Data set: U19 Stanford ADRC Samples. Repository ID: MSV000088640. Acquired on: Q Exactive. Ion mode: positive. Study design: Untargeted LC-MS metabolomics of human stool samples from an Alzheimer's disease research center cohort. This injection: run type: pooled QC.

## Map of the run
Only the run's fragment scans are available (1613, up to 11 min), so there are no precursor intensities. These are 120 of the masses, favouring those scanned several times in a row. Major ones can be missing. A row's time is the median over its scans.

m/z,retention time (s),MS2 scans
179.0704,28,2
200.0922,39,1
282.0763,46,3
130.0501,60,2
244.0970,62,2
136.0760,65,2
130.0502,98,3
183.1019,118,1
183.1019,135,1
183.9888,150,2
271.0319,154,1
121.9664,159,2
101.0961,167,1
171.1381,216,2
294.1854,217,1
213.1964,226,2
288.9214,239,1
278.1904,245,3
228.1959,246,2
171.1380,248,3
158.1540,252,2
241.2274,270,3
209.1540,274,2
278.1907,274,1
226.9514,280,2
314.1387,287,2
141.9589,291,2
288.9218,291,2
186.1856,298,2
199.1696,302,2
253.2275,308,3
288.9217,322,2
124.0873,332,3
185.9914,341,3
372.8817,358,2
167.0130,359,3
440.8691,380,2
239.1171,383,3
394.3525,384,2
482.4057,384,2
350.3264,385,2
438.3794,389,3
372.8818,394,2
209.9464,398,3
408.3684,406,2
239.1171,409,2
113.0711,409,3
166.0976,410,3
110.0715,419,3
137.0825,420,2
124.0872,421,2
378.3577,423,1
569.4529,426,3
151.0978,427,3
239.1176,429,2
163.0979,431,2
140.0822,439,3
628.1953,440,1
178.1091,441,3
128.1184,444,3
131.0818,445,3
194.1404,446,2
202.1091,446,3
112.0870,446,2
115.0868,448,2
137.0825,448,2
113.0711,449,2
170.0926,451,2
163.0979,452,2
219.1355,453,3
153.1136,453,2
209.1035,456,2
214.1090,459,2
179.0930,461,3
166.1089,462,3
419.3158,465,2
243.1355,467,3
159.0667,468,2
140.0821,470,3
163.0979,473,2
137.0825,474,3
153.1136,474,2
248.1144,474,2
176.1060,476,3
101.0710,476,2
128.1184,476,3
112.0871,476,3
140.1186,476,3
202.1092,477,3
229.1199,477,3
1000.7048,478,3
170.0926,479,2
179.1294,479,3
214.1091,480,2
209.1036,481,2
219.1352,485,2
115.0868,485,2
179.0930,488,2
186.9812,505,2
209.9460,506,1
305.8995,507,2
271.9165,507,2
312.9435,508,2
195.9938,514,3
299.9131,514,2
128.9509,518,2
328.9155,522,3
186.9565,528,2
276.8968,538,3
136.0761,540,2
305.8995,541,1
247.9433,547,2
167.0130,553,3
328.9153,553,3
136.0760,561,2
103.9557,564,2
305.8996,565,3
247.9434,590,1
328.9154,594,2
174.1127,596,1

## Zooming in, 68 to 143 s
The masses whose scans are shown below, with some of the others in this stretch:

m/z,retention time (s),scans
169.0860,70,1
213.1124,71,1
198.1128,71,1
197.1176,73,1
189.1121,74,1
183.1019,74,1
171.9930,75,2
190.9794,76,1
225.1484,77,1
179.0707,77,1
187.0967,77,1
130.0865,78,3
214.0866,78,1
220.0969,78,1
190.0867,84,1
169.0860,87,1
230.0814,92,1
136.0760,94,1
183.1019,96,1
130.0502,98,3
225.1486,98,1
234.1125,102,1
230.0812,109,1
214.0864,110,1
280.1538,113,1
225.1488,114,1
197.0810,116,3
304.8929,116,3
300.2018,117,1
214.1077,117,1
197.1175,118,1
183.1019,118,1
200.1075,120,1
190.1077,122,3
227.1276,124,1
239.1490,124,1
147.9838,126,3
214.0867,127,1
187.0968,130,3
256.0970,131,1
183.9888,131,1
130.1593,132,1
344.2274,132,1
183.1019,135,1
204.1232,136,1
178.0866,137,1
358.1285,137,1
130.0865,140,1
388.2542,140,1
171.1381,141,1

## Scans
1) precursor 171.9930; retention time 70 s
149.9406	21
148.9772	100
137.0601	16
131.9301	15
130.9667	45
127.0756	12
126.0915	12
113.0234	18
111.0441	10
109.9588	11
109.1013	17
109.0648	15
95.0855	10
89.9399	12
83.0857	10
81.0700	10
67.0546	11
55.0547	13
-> Reads as inorganic or metal-containing ion. This scan alone may not settle the call.

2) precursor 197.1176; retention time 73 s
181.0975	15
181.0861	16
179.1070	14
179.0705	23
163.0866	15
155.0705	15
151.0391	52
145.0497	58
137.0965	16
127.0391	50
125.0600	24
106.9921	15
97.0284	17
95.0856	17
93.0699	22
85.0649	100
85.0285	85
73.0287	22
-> Losses from the precursor: H2O to 179.1070, C3H6 to 155.0705, C2H4O2 to 137.0965. Small ions: 155.0705 C8H11O3+, 137.0965 C9H13O+, 127.0391 C6H7O3+, 125.0600 C7H9O2+, 97.0284 C5H5O2+, 95.0856 C7H11+, 93.0699 C7H9+, 85.0649 C5H9O+, 85.0285 C4H5O2+, 73.0287 C3H5O2+.

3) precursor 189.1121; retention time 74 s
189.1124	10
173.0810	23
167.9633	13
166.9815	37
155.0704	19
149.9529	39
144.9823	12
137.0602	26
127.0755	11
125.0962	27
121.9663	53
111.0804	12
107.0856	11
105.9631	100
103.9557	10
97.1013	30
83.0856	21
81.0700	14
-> C9H17O4+; most likely C9H16O4 as [M+H]+. No structure assigned. Much of the strong signal is not assigned to this ion.

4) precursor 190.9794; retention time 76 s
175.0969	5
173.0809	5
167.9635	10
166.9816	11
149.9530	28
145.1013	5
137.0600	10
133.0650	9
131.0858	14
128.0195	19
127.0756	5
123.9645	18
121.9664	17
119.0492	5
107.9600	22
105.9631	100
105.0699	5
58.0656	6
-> Not annotated.

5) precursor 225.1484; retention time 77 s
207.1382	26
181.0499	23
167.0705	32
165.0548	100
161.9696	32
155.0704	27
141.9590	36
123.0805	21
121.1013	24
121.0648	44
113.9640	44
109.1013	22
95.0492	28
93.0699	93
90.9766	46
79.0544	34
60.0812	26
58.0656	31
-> C13H21O3+; most likely C13H20O3 as [M+H]+. No structure assigned.
Assigned peaks:
  79.0544 C6H7+
  93.0699 C7H9+
  95.0492 C6H7O+
  109.1013 C8H13+
  121.0648 C8H9O+
  121.1013 C9H13+
  123.0805 C8H11O+
  155.0704 C8H11O3+ (loss of C5H10)
  167.0705 C9H11O3+ (loss of C4H10)
  207.1382 C13H19O2+ (loss of H2O)

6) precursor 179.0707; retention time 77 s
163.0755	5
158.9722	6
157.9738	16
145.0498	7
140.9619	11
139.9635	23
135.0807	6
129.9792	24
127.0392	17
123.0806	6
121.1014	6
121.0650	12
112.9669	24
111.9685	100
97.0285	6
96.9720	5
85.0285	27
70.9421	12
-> Ion formula probably C10H11O3+. Much of the strong signal is not assigned to this ion.

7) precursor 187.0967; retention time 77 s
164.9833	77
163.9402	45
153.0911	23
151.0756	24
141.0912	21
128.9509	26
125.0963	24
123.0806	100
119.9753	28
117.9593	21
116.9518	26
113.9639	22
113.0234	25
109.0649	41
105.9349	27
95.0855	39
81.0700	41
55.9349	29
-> C9H15O4+; most likely C9H14O4 as [M+H]+. No structure assigned.
Assigned peaks:
  81.0700 C6H9+
  95.0855 C7H11+ (loss of C2H4O4)
  109.0649 C7H9O+ (loss of C2H6O3)
  113.0234 C5H5O3+ (loss of C4H10O)
  123.0806 C8H11O+ (loss of CH2O2 + H2O)
  125.0963 C8H13O+ (loss of CH2O3)
  141.0912 C8H13O2+ (loss of CH2O2)
  151.0756 C9H11O2+ (loss of 2 H2O)

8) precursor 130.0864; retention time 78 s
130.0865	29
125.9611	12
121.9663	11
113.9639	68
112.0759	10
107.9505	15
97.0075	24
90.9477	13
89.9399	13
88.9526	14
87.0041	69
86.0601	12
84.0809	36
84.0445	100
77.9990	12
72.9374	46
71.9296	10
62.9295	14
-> C6H12NO2+; most likely C6H11NO2 as [M+H]+. No structure assigned. Much of the strong signal is not assigned to this ion.

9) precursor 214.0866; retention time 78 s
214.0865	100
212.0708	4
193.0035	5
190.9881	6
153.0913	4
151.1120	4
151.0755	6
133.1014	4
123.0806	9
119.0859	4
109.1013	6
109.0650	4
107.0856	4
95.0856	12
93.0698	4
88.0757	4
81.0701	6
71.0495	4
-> Ion formula probably C13H12NO2+. Another ion of the same compound would help confirm this.

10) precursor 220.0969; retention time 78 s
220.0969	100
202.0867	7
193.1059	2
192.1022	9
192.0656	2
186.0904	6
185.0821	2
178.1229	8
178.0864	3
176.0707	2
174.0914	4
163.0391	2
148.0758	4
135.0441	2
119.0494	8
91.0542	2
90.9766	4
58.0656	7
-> Ion formula C12H14NO3+; adduct and structure open.
Assigned peaks:
  58.0656 C3H8N+
  91.0542 C7H7+
  119.0494 C8H7O+
  135.0441 C8H7O2+ (loss of C4H7NO)
  148.0758 C9H10NO+ (loss of C3H4O2)
  163.0391 C9H7O3+ (loss of C3H7N)
  174.0914 C11H12NO+ (loss of CH2O2)
  176.0707 C10H10NO2+ (loss of C2H4O)
  178.0864 C10H12NO2+ (loss of C2H2O)
  192.0656 C10H10NO3+ (loss of C2H4)
  192.1022 C11H14NO2+ (loss of CO)
  202.0867 C12H12NO2+ (loss of H2O)
  220.0969 C12H14NO3+ (precursor)

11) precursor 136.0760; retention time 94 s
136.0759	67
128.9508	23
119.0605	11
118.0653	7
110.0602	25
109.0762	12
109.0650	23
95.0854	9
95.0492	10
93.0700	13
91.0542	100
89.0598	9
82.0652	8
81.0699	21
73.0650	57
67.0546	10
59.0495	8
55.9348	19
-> Ion formula C8H10NO+; adduct and structure open.
Assigned peaks:
  59.0495 C3H7O+ (loss of C5H3N)
  67.0546 C5H7+ (loss of C3H3NO)
  81.0699 C6H9+ (loss of C2HNO)
  82.0652 C5H8N+ (loss of C3H2O)
  91.0542 C7H7+ (loss of CH3NO)
  93.0700 C7H9+ (loss of HNCO)
  95.0492 C6H7O+ (loss of C2H3N)
  109.0650 C7H9O+ (loss of HCN)
  110.0602 C6H8NO+ (loss of C2H2)
  118.0653 C8H8N+ (loss of H2O)
  136.0759 C8H10NO+ (precursor)

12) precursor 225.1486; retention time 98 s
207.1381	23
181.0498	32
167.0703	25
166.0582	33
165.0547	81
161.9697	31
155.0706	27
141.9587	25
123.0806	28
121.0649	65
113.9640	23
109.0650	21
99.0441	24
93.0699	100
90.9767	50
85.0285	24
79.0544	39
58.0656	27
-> C13H21O3+; most likely C13H20O3 as [M+H]+. No structure assigned.
Assigned peaks:
  79.0544 C6H7+
  85.0285 C4H5O2+
  93.0699 C7H9+
  99.0441 C5H7O2+
  109.0650 C7H9O+
  121.0649 C8H9O+
  123.0806 C8H11O+
  155.0706 C8H11O3+ (loss of C5H10)
  167.0703 C9H11O3+ (loss of C4H10)
  207.1381 C13H19O2+ (loss of H2O)

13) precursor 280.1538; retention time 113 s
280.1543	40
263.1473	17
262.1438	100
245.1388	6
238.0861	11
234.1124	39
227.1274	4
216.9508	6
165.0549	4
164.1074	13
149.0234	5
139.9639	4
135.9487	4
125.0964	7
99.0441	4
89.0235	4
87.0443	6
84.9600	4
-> Ion formula C15H22NO4+; adduct and structure open.
Assigned peaks:
  87.0443 C4H7O2+
  89.0235 C3H5O3+
  99.0441 C5H7O2+
  125.0964 C8H13O+
  149.0234 C8H5O3+
  164.1074 C10H14NO+
  165.0549 C9H9O3+
  227.1274 C12H19O4+ (loss of C3H3N)
  234.1124 C13H16NO3+ (loss of C2H6O)
  262.1438 C15H20NO3+ (loss of H2O)
  280.1543 C15H22NO4+ (precursor)

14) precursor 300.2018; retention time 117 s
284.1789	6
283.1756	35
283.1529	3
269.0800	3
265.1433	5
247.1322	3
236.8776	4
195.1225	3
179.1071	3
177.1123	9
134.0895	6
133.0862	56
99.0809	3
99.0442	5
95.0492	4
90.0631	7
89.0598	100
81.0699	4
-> Hexaethylene glycol, OCCOCCOCCOCCOCCOCCO; C12H26O7, [M+NH4]+. No standard was run. Likely class: Organooxygen compounds.
Ranked candidates for C12H26O7 [M+NH4]+:
  Hexaethylene glycol, OCCOCCOCCOCCOCCOCCO (0.90)
  none of these (0.10)
Assigned peaks:
  89.0598 C4H9O2+ (piece *CCOCCO)
  99.0442 C5H7O2+
  133.0862 C6H13O3+ (piece *CCOCCOCCO)
  283.1756 C12H27O7+ (loss of NH3)

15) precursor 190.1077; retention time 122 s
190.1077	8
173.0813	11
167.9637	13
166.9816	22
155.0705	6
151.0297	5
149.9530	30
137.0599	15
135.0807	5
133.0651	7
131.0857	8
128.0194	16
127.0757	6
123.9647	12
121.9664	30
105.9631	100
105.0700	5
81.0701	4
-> Ion formula probably C8H16NO4+. Much of the strong signal is not assigned to this ion.

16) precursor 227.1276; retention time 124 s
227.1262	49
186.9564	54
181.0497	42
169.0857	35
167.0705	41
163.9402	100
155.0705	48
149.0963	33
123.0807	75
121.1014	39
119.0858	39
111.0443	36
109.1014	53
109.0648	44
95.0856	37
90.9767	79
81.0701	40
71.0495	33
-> Ion formula probably C12H19O4+.
Assigned peaks:
  71.0495 C4H7O+
  81.0701 C6H9+
  95.0856 C7H11+
  109.0648 C7H9O+
  109.1014 C8H13+
  111.0443 C6H7O2+
  119.0858 C9H11+
  121.1014 C9H13+
  123.0807 C8H11O+
  149.0963 C10H13O+ (loss of C2H6O3)
  155.0705 C8H11O3+ (loss of C4H8O)
  167.0705 C9H11O3+ (loss of C3H8O)
  169.0857 C9H13O3+ (loss of C3H6O)
  227.1262 C12H19O4+ (precursor)

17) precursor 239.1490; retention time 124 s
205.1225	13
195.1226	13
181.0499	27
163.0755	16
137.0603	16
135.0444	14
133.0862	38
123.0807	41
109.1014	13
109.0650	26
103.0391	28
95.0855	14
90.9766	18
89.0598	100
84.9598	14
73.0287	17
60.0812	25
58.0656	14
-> C10H23O6+; most likely C10H22O6 as [M+H]+. No structure assigned.
Ranked candidates for C10H22O6 [M+H]+:
  pentaethylene glycol, OCCOCCOCCOCCOCCO (0.43)
  1,2,5,6-tetramethoxyhexane-3,4-diol, COCC(OC)C(O)C(O)C(COC)OC (0.04)
  none of these (0.53)
Assigned peaks:
  73.0287 C3H5O2+
  89.0598 C4H9O2+
  95.0855 C7H11+
  103.0391 C4H7O3+
  109.0650 C7H9O+
  109.1014 C8H13+
  123.0807 C8H11O+
  133.0862 C6H13O3+
  137.0603 C8H9O2+
  195.1226 C8H19O5+ (loss of C2H4O)

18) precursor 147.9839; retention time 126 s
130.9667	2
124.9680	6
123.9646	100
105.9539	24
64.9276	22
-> Reads as inorganic or metal-containing ion.

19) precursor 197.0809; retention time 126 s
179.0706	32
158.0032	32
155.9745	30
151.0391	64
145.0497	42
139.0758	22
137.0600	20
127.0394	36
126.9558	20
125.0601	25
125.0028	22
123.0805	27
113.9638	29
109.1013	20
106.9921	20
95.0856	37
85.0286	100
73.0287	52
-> Formula only (level 4): C10H12O4, [M+H]+.
Assigned peaks:
  73.0287 C3H5O2+
  85.0286 C4H5O2+
  95.0856 C7H11+
  109.1013 C8H13+ (loss of C2O4)
  123.0805 C8H11O+ (loss of C2H2O3)
  125.0601 C7H9O2+ (loss of C3H4O2)
  127.0394 C6H7O3+ (loss of C4H6O)
  137.0600 C8H9O2+ (loss of C2H4O2)
  139.0758 C8H11O2+ (loss of C2H2O2)
  145.0497 C6H9O4+ (loss of C4H4)
  151.0391 C8H7O3+ (loss of C2H6O)
  179.0706 C10H11O3+ (loss of H2O)

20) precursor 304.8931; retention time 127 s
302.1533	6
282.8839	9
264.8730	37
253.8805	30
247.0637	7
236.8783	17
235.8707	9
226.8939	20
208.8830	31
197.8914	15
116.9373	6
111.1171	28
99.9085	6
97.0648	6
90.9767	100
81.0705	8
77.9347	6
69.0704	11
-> Reads as inorganic or metal-containing ion. This scan alone may not settle the call.

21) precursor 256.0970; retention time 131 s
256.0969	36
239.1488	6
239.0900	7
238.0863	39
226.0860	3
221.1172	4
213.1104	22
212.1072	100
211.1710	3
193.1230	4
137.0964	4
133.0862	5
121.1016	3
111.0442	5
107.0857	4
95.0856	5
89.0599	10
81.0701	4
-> C15H14NO3+; most likely C15H13NO3 as [M+H]+. No structure assigned.
Assigned peaks:
  81.0701 C6H9+
  111.0442 C6H7O2+
  212.1072 C14H14NO+ (loss of CO2)
  238.0863 C15H12NO2+ (loss of H2O)
  256.0969 C15H14NO3+ (precursor)

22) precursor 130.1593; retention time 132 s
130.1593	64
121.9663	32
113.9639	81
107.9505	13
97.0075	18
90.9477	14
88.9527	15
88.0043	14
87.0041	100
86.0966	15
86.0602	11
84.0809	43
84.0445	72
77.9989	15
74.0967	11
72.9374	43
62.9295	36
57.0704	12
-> Ion formula probably C8H20N+. This scan alone may not settle the call. Much of the strong signal is not assigned to this ion.

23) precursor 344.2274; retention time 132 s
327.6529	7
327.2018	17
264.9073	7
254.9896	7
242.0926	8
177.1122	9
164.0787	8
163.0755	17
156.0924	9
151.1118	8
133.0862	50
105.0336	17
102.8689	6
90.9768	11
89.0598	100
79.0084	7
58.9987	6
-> Likely heptaethylene glycol, OCCOCCOCCOCCOCCOCCOCCO (C14H30O8, [M+NH4]+). Likely class: Organooxygen compounds.
Ranked candidates for C14H30O8 [M+NH4]+:
  heptaethylene glycol, OCCOCCOCCOCCOCCOCCOCCO (0.84)
  none of these (0.16)
Assigned peaks:
  89.0598 C4H9O2+ (piece *CCOCCO)
  105.0336 C7H5O+
  133.0862 C6H13O3+ (piece *CCOCCOCCO)
  151.1118 C10H15O+
  163.0755 C10H11O2+
  177.1122 C8H17O4+ (piece *CCOCCOCCOCCO)
  327.2018 C14H31O8+ (loss of NH3)

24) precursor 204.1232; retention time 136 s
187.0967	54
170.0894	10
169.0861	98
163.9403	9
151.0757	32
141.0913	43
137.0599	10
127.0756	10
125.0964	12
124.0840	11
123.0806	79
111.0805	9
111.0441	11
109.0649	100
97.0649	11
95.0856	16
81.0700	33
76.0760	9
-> Ion formula C9H18NO4+; adduct and structure open.
Assigned peaks:
  81.0700 C6H9+
  95.0856 C7H11+
  97.0649 C6H9O+
  109.0649 C7H9O+
  111.0441 C6H7O2+
  111.0805 C7H11O+ (loss of C2H7NO3)
  123.0806 C8H11O+
  125.0964 C8H13O+ (loss of CH5NO3)
  127.0756 C7H11O2+ (loss of C2H7NO2)
  137.0599 C8H9O2+
  141.0913 C8H13O2+ (loss of CH5NO2)
  151.0757 C9H11O2+ (loss of 2 H2O + NH3)
  169.0861 C9H13O3+ (loss of H2O + NH3)
  187.0967 C9H15O4+ (loss of NH3)

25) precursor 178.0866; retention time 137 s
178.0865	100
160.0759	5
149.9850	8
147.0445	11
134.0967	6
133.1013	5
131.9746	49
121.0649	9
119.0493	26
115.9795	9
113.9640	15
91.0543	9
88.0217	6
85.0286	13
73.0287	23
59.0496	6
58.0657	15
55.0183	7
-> Ion formula probably C10H12NO2+. This scan alone may not settle the call.
Assigned peaks:
  55.0183 C3H3O+
  58.0657 C3H8N+
  59.0496 C3H7O+
  73.0287 C3H5O2+
  85.0286 C4H5O2+ (loss of C6H7N)
  91.0543 C7H7+ (loss of C3H5NO2)
  119.0493 C8H7O+ (loss of C2H5NO)
  121.0649 C8H9O+ (loss of C2H3NO)
  134.0967 C9H12N+ (loss of CO2)
  147.0445 C9H7O2+ (loss of CH5N)
  160.0759 C10H10NO+ (loss of H2O)
  178.0865 C10H12NO2+ (precursor)

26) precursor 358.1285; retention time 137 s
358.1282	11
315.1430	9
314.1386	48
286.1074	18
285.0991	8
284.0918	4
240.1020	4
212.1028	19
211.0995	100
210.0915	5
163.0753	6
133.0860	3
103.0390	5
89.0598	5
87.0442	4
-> C19H20NO6+ fits the precursor's mass; [M+H]+ of C19H19NO6. Structure not assigned.
Assigned peaks:
  89.0598 C4H9O2+
  103.0390 C4H7O3+
  163.0753 C10H11O2+
  210.0915 C14H12NO+
  211.0995 C14H13NO+•
  284.0918 C16H14NO4+ (loss of C3H6O2)
  286.1074 C16H16NO4+ (loss of C3H4O2)
  314.1386 C18H20NO4+ (loss of CO2)
  358.1282 C19H20NO6+ (precursor)

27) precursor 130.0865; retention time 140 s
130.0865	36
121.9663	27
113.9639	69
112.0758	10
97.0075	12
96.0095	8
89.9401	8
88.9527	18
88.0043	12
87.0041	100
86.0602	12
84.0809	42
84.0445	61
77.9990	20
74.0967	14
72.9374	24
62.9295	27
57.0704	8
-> C6H12NO2+; most likely C6H11NO2 as [M+H]+. No structure assigned. Much of the strong signal is not assigned to this ion.

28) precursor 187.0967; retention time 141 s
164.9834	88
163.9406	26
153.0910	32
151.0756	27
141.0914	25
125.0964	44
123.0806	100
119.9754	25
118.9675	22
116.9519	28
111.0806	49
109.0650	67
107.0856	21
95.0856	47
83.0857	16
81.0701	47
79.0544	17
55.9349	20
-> C9H15O4+; most likely C9H14O4 as [M+H]+. No structure assigned.
Assigned peaks:
  79.0544 C6H7+
  81.0701 C6H9+
  83.0857 C6H11+
  95.0856 C7H11+ (loss of C2H4O4)
  107.0856 C8H11+ (loss of CH4O4)
  109.0650 C7H9O+ (loss of C2H6O3)
  111.0806 C7H11O+ (loss of C2H4O3)
  123.0806 C8H11O+ (loss of CH2O2 + H2O)
  125.0964 C8H13O+ (loss of CH2O3)
  141.0914 C8H13O2+ (loss of CH2O2)
  151.0756 C9H11O2+ (loss of 2 H2O)

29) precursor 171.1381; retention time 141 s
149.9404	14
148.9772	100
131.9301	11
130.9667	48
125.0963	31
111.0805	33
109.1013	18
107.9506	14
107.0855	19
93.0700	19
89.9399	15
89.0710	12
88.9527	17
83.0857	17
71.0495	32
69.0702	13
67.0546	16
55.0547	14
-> C10H19O2+; most likely C10H18O2 as [M+H]+. No structure assigned. Much of the strong signal is not assigned to this ion.

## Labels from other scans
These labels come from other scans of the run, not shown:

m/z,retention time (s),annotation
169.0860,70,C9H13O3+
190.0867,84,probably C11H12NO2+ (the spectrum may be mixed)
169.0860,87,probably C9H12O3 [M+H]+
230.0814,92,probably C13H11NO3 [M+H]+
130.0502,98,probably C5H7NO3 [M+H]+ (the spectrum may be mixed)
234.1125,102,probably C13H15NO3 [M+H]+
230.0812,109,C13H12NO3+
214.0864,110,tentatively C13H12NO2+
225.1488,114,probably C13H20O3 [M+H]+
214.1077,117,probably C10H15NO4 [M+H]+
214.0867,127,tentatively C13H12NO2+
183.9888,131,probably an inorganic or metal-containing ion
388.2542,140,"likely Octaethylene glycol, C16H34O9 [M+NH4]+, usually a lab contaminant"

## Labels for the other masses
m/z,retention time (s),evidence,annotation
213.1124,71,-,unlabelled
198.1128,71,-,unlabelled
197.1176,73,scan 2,unlabelled
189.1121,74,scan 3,probably C9H16O4 [M+H]+ (the spectrum may be mixed)
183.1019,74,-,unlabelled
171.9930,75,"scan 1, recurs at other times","probably an inorganic or metal-containing ion (perhaps background, or a peak's tail)"
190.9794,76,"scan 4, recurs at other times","unlabelled (perhaps background, or a peak's tail)"
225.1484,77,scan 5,probably C13H20O3 [M+H]+
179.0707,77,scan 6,tentatively C10H11O3+ (the spectrum may be mixed)
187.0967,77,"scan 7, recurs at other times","probably C9H14O4 [M+H]+ (perhaps background, or a peak's tail)"
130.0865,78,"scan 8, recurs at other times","probably C6H11NO2 [M+H]+ (the spectrum may be mixed) (perhaps background, or a peak's tail)"
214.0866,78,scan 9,tentatively C13H12NO2+
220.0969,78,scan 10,C12H14NO3+
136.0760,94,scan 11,C8H10NO+
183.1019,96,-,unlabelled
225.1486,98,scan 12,probably C13H20O3 [M+H]+
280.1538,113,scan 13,C15H22NO4+
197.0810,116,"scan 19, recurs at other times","probably C10H12O4 [M+H]+ (perhaps background, or a peak's tail)"
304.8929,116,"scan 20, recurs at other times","probably an inorganic or metal-containing ion (perhaps background, or a peak's tail)"
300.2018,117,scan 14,"Hexaethylene glycol, C12H26O7 [M+NH4]+, usually a lab contaminant"
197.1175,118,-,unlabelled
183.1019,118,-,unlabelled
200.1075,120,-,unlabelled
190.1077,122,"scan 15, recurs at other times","tentatively C8H16NO4+ (the spectrum may be mixed) (perhaps background, or a peak's tail)"
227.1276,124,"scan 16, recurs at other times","tentatively C12H19O4+ (perhaps background, or a peak's tail)"
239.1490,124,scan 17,probably C10H22O6 [M+H]+
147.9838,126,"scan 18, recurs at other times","probably an inorganic or metal-containing ion (perhaps background, or a peak's tail)"
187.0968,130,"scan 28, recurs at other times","probably C9H14O4 [M+H]+ (perhaps background, or a peak's tail)"
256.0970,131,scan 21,probably C15H13NO3 [M+H]+
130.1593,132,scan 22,tentatively C8H20N+ (the spectrum may be mixed)
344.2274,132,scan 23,"likely heptaethylene glycol, C14H30O8 [M+NH4]+, usually a lab contaminant"
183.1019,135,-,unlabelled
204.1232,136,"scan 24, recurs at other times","C9H18NO4+ (perhaps background, or a peak's tail)"
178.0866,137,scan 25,tentatively C10H12NO2+
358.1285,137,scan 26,probably C19H19NO6 [M+H]+
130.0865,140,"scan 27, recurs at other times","probably C6H11NO2 [M+H]+ (the spectrum may be mixed) (perhaps background, or a peak's tail)"
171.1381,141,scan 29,probably C10H18O2 [M+H]+ (the spectrum may be mixed)